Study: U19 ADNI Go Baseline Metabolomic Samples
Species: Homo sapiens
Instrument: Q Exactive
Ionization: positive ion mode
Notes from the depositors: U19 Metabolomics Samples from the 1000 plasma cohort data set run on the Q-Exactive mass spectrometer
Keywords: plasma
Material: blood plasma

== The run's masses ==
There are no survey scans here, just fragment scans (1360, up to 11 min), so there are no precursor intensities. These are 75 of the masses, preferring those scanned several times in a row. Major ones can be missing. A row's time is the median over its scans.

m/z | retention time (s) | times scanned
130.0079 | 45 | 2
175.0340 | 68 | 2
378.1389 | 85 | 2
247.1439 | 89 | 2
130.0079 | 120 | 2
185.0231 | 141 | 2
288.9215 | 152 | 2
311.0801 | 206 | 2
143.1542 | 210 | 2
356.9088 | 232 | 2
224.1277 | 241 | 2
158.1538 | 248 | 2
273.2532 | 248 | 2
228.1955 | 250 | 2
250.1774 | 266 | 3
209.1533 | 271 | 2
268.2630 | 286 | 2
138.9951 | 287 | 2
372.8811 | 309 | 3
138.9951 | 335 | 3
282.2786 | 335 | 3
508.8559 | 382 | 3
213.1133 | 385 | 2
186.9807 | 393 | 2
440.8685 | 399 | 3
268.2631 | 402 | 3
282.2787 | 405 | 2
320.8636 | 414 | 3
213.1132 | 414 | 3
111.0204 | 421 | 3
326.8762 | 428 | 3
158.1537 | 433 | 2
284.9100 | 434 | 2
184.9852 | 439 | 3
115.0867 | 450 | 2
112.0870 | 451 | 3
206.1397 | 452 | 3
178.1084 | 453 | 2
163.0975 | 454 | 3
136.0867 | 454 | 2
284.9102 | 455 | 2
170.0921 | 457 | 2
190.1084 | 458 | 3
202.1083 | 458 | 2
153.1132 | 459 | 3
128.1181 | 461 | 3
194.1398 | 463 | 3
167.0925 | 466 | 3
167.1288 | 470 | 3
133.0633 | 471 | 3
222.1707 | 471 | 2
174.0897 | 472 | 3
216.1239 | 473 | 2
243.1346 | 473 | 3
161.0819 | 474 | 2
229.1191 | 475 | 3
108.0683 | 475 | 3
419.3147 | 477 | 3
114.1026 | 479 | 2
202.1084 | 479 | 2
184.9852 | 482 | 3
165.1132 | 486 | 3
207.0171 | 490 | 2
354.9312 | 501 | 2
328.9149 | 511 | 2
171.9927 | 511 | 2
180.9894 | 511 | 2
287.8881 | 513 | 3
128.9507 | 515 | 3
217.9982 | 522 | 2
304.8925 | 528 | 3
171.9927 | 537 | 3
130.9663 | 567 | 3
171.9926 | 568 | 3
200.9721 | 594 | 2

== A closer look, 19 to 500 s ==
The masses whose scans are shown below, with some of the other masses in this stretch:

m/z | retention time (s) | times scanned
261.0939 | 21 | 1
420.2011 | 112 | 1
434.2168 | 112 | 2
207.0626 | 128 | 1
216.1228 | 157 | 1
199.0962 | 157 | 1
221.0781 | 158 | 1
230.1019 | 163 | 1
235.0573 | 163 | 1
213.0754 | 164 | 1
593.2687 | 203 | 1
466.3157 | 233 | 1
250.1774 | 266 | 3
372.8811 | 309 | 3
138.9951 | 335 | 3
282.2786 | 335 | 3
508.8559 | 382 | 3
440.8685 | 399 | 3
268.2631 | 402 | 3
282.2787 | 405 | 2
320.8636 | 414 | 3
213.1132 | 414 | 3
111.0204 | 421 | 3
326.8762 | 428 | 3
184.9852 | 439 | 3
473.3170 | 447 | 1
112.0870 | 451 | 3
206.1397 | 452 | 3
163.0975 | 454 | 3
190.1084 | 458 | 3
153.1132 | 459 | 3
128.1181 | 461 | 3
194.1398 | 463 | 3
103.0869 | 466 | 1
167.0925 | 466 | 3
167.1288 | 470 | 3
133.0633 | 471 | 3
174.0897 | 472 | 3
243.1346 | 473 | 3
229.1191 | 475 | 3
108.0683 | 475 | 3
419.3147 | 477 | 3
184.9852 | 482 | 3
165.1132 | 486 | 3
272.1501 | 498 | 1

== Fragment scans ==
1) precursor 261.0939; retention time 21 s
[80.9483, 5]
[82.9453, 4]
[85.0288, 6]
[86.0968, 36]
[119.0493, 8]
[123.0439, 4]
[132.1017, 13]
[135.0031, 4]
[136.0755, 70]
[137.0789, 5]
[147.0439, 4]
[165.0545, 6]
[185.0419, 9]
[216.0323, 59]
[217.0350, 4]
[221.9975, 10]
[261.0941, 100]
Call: By mass alone: 136.0755 C8H10NO+, 123.0439 C7H7O2+, 85.0288 C4H5O2+. Possible markers: 136.0755 (tyrosine immonium).

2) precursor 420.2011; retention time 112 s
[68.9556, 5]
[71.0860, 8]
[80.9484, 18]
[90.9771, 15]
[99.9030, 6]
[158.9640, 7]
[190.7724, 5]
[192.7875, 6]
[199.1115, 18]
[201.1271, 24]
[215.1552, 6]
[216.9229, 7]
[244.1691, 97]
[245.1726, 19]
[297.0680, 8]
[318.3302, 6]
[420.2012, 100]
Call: Mass differences fit C6H8O6 to 244.1691. Candidate ion formulas, none certain: C22H30NO7+, score 0.21.

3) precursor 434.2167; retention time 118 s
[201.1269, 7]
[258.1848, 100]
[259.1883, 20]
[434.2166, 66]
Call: Tentatively dextrorphan O-glucuronide, CN1CCC23CCCCC2C1Cc1ccc(OC2OC(C(=O)O)C(O)C(O)C2O)cc13 or a related isomer (C23H31NO7, [M+H]+). (p = 0.68).
Annotated peaks:
  201.1269 C14H17O+
  258.1848 C17H24NO+
  434.2166 C23H32NO7+ precursor

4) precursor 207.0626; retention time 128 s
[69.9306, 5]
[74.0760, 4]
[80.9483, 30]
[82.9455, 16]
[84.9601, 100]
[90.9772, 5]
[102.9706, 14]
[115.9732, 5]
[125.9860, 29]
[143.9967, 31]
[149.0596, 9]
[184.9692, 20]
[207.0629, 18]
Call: Best ion formula, uncertain: C9H12NaO4+. Another ion of the same compound would help confirm this. Much of the strong signal is not assigned to this ion.

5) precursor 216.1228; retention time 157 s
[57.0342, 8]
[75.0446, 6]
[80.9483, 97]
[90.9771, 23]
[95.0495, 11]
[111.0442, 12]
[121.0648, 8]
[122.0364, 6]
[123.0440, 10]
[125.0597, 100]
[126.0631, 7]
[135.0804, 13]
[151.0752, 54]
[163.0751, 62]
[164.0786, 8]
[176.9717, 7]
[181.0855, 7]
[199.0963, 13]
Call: Ion C10H18NO4+, likely [M+NH4]+ of C10H14O4; structure open. (p = 0.99).
Structure candidates for C10H14O4 [M+NH4]+, most likely first:
  Guaifenesin, COc1ccccc1OCC(O)CO: 0.13
  other: 0.87
Annotated peaks:
  57.0342 C3H5O+
  75.0446 C3H7O2+
  95.0495 C6H7O+
  111.0442 C6H7O2+
  121.0648 C8H9O+
  123.0440 C7H7O2+
  125.0597 C7H9O2+
  135.0804 C9H11O+
  151.0752 C9H11O2+
  163.0751 C10H11O2+
  181.0855 C10H13O3+
  199.0963 C10H15O4+

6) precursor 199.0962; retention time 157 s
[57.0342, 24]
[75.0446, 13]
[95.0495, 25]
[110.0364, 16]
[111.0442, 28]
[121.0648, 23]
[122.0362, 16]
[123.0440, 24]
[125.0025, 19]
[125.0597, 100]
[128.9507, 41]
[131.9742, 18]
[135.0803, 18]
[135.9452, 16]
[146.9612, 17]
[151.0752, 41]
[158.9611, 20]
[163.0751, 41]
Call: Comes out with scan 5, and together they fit one molecule, C10H14O4, as [M+NH4]+ there and [M+H]+ here. C10H14O4, [M+H]+: Guaifenesin or an isomer (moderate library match). COc1ccccc1OCC(O)CO.
Annotated peaks:
  57.0342 C3H5O+
  75.0446 C3H7O2+
  95.0495 C6H7O+
  110.0364 C6H6O2+•
  111.0442 C6H7O2+
  121.0648 C8H9O+
  122.0362 C7H6O2+•
  123.0440 C7H7O2+
  125.0597 C7H9O2+
  135.0803 C9H11O+
  151.0752 C9H11O2+
  163.0751 C10H11O2+

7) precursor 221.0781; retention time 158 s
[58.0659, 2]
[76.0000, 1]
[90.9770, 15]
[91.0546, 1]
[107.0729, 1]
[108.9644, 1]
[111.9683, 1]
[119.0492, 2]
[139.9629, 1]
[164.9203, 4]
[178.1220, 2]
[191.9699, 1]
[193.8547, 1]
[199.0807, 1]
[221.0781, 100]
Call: Elutes with scan 6, and the two masses fit one molecule, C10H14O4, as [M+H]+ there and [M+Na]+ here. So this ion is probably C10H14NaO4+.

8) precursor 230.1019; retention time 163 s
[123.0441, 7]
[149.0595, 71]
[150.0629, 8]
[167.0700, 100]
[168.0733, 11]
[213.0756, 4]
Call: Ion C10H16NO5+, likely [M+NH4]+ of C10H12O5; structure open. (p = 0.98).
Annotated peaks:
  123.0441 C7H7O2+
  149.0595 C9H9O2+
  167.0700 C9H11O3+
  213.0756 C10H13O5+

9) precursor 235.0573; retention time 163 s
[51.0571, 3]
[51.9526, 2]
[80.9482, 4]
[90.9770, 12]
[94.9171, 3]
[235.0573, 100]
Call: Elutes with scan 8, and together they fit one molecule, C10H12O5, as [M+NH4]+ there and [M+Na]+ here. The ion is then C10H12NaO5+.

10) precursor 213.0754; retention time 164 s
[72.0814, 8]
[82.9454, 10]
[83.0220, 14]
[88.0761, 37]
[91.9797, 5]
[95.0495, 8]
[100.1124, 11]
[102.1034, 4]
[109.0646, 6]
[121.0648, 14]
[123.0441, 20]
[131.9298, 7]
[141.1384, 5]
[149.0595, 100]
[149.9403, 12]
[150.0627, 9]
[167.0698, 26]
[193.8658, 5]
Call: Appears at about the same time as scan 8, and the two masses fit one molecule, C10H12O5, as [M+NH4]+ there and [M+H]+ here. So this ion is probably C10H13O5+.
Annotated peaks:
  95.0495 C6H7O+
  109.0646 C7H9O+
  121.0648 C8H9O+
  123.0441 C7H7O2+
  149.0595 C9H9O2+
  167.0698 C9H11O3+

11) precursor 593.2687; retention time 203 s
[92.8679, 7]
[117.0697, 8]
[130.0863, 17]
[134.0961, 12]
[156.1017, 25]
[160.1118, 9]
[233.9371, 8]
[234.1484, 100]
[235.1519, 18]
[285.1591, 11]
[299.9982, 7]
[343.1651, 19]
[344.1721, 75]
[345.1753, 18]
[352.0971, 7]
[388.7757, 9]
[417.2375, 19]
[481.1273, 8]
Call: Ion C29H41N2O11+, likely [M+H]+ of C29H40N2O11; structure open. (p = 0.94).
Structure candidates for C29H40N2O11 [M+H]+, most likely first:
  CCOC(=O)C(CCc1ccccc1)NC(C)C(=O)N1C(C(=O)OC2OC(C(=O)O)C(O)C(O)C2O)CC2CCCC21: 0.48
  CCOC(=O)C(CCc1ccccc1)NC(C)C(=O)N1C2CCC(CC2)C1C(=O)OC1OC(C(=O)O)C(O)C(O)C1O (in silico): 0.06
  other: 0.46
Annotated peaks:
  117.0697 C9H9+
  130.0863 C6H12NO2+
  134.0961 C9H12N+
  156.1017 C8H14NO2+
  160.1118 C11H14N+
  234.1484 C14H20NO2+
  285.1591 C17H21N2O2+
  299.9982 C10H6NO10+
  343.1651 C19H23N2O4+
  417.2375 C23H33N2O5+

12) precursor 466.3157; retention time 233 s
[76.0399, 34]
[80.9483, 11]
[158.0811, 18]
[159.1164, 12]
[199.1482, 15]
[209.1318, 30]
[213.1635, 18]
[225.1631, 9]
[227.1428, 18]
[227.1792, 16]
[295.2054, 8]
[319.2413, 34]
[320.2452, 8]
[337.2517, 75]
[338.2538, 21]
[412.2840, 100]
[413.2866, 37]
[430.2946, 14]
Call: [M+H]+ of C26H43NO6, probably glycocholic acid, CC(CCC(=O)NCC(=O)O)C1CCC2C3C(O)CC4CC(O)CCC4(C)C3CC(O)C12C. (p = 0.86).
Structure candidates for C26H43NO6 [M+H]+, most likely first:
  glycocholic acid, CC(CCC(=O)NCC(=O)O)C1CCC2C3C(O)CC4CC(O)CCC4(C)C3CC(O)C12C: 0.86
  other: 0.14
Annotated peaks:
  76.0399 C2H6NO2+
  158.0811 C7H12NO3+ (*C(C)CCC(=O)NCC(=O)O)
  159.1164 C12H15+
  199.1482 C15H19+
  209.1318 C16H17+
  213.1635 C16H21+
  225.1631 C17H21+
  227.1428 C16H19O+
  227.1792 C17H23+
  319.2413 C24H31+
  337.2517 C24H33O+
  412.2840 C26H38NO3+
  430.2946 C26H40NO4+

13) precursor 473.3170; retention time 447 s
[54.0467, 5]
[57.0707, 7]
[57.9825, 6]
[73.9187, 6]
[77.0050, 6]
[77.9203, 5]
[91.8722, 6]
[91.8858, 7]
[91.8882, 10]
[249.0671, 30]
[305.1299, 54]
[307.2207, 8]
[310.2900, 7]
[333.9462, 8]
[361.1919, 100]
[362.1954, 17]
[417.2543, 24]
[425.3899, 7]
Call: Ion C29H46O3P+, likely [M+H]+ of C29H45O3P; structure open. (p = 0.90).
Structure candidates for C29H45O3P [M+H]+, most likely first:
  CC(C)(C)c1ccc(OP(C)(=O)Oc2ccc(C(C)(C)C)cc2C(C)(C)C)c(C(C)(C)C)c1: 0.25
  bis(2,4-ditert-butylphenyl) methyl phosphite, COP(Oc1ccc(C(C)(C)C)cc1C(C)(C)C)Oc1ccc(C(C)(C)C)cc1C(C)(C)C: 0.14
  Cc1cc(C(C)(C)C)c(OP(O)Oc2ccc(C(C)(C)C)cc2C(C)(C)C)c(C(C)(C)C)c1: 0.11
  other: 0.50
Annotated peaks:
  57.0707 C4H9+
  249.0671 C13H14O3P+
  305.1299 C17H22O3P+
  361.1919 C21H30O3P+
  417.2543 C25H38O3P+

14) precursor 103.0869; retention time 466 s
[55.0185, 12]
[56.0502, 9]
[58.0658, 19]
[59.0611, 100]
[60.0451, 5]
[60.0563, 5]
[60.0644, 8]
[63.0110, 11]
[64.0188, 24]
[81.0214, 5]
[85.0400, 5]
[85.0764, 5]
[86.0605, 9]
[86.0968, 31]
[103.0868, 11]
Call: Ion formula C4H11N2O+; adduct and structure open. (p = 1.00).
Annotated peaks:
  55.0185 C3H3O+
  56.0502 C3H6N+
  58.0658 C3H8N+
  59.0611 C2H7N2+
  60.0451 C2H6NO+
  85.0764 C4H9N2+
  86.0605 C4H8NO+
  103.0868 C4H11N2O+ precursor

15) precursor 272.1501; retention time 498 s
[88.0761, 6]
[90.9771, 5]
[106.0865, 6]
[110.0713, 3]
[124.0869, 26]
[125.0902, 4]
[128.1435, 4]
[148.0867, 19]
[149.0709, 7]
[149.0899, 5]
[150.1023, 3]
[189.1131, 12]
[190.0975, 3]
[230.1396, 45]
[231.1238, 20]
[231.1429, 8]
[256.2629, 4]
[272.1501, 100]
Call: Ion formula C14H18N5O+; adduct and structure open. Another ion of the same compound would help confirm this. (p = 0.92).
Annotated peaks:
  88.0761 C4H10NO+
  110.0713 C5H8N3+
  124.0869 C6H10N3+
  148.0867 C8H10N3+
  149.0709 C8H9N2O+
  150.1023 C8H12N3+
  189.1131 C10H13N4+
  190.0975 C10H12N3O+
  230.1396 C12H16N5+
  231.1238 C12H15N4O+
  272.1501 C14H18N5O+ precursor

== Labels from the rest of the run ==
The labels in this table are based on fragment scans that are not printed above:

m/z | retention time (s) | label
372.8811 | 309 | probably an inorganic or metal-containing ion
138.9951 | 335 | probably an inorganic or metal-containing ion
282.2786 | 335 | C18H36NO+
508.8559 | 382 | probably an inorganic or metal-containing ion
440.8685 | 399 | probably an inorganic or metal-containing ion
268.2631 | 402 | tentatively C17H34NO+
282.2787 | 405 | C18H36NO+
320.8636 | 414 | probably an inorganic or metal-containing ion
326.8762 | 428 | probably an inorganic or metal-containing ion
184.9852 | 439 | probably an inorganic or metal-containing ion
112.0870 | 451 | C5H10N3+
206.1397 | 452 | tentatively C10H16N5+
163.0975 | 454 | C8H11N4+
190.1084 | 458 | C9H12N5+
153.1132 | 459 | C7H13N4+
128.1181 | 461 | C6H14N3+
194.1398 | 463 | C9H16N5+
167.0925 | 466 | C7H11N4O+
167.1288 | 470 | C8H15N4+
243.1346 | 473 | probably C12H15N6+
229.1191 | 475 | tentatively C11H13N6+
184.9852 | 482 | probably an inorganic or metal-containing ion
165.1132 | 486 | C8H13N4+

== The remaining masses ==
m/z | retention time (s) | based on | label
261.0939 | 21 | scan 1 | unassigned
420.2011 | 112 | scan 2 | unassigned
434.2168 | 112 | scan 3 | tentatively dextrorphan O-glucuronide or an isomer, C23H31NO7 [M+H]+
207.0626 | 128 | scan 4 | tentatively C9H12NaO4+ (the spectrum may be mixed)
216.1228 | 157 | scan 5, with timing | probably [M+NH4]+ of the molecule that gives 199.0962 (tentatively Guaifenesin or an isomer)
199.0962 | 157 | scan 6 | tentatively Guaifenesin or an isomer, C10H14O4 [M+H]+
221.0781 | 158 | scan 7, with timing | probably [M+Na]+ of the molecule that gives 199.0962 (tentatively Guaifenesin or an isomer)
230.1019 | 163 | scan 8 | probably C10H12O5 [M+NH4]+
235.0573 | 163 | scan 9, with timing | probably [M+Na]+ of the molecule that gives 230.1019 (C10H12O5)
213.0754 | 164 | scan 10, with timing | probably [M+H]+ of the molecule that gives 230.1019 (C10H12O5)
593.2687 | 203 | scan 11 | probably C29H40N2O11 [M+H]+
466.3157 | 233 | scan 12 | likely glycocholic acid, C26H43NO6 [M+H]+
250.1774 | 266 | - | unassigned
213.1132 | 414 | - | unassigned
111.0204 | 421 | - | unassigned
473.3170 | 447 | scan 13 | probably C29H45O3P [M+H]+
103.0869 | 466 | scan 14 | C4H11N2O+
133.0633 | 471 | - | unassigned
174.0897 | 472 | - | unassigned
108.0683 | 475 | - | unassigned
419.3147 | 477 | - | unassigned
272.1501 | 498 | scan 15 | probably C14H18N5O+

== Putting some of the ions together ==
- At 157 s, 3 masses probably come from one molecule, tentatively Guaifenesin or an isomer (C10H14O4): 199.0962 [M+H]+, 221.0781 [M+Na]+ and 216.1228 [M+NH4]+.
- At 163 s, 3 masses probably come from one molecule, C10H12O5: 230.1019 [M+NH4]+, 213.0754 [M+H]+ and 235.0573 [M+Na]+.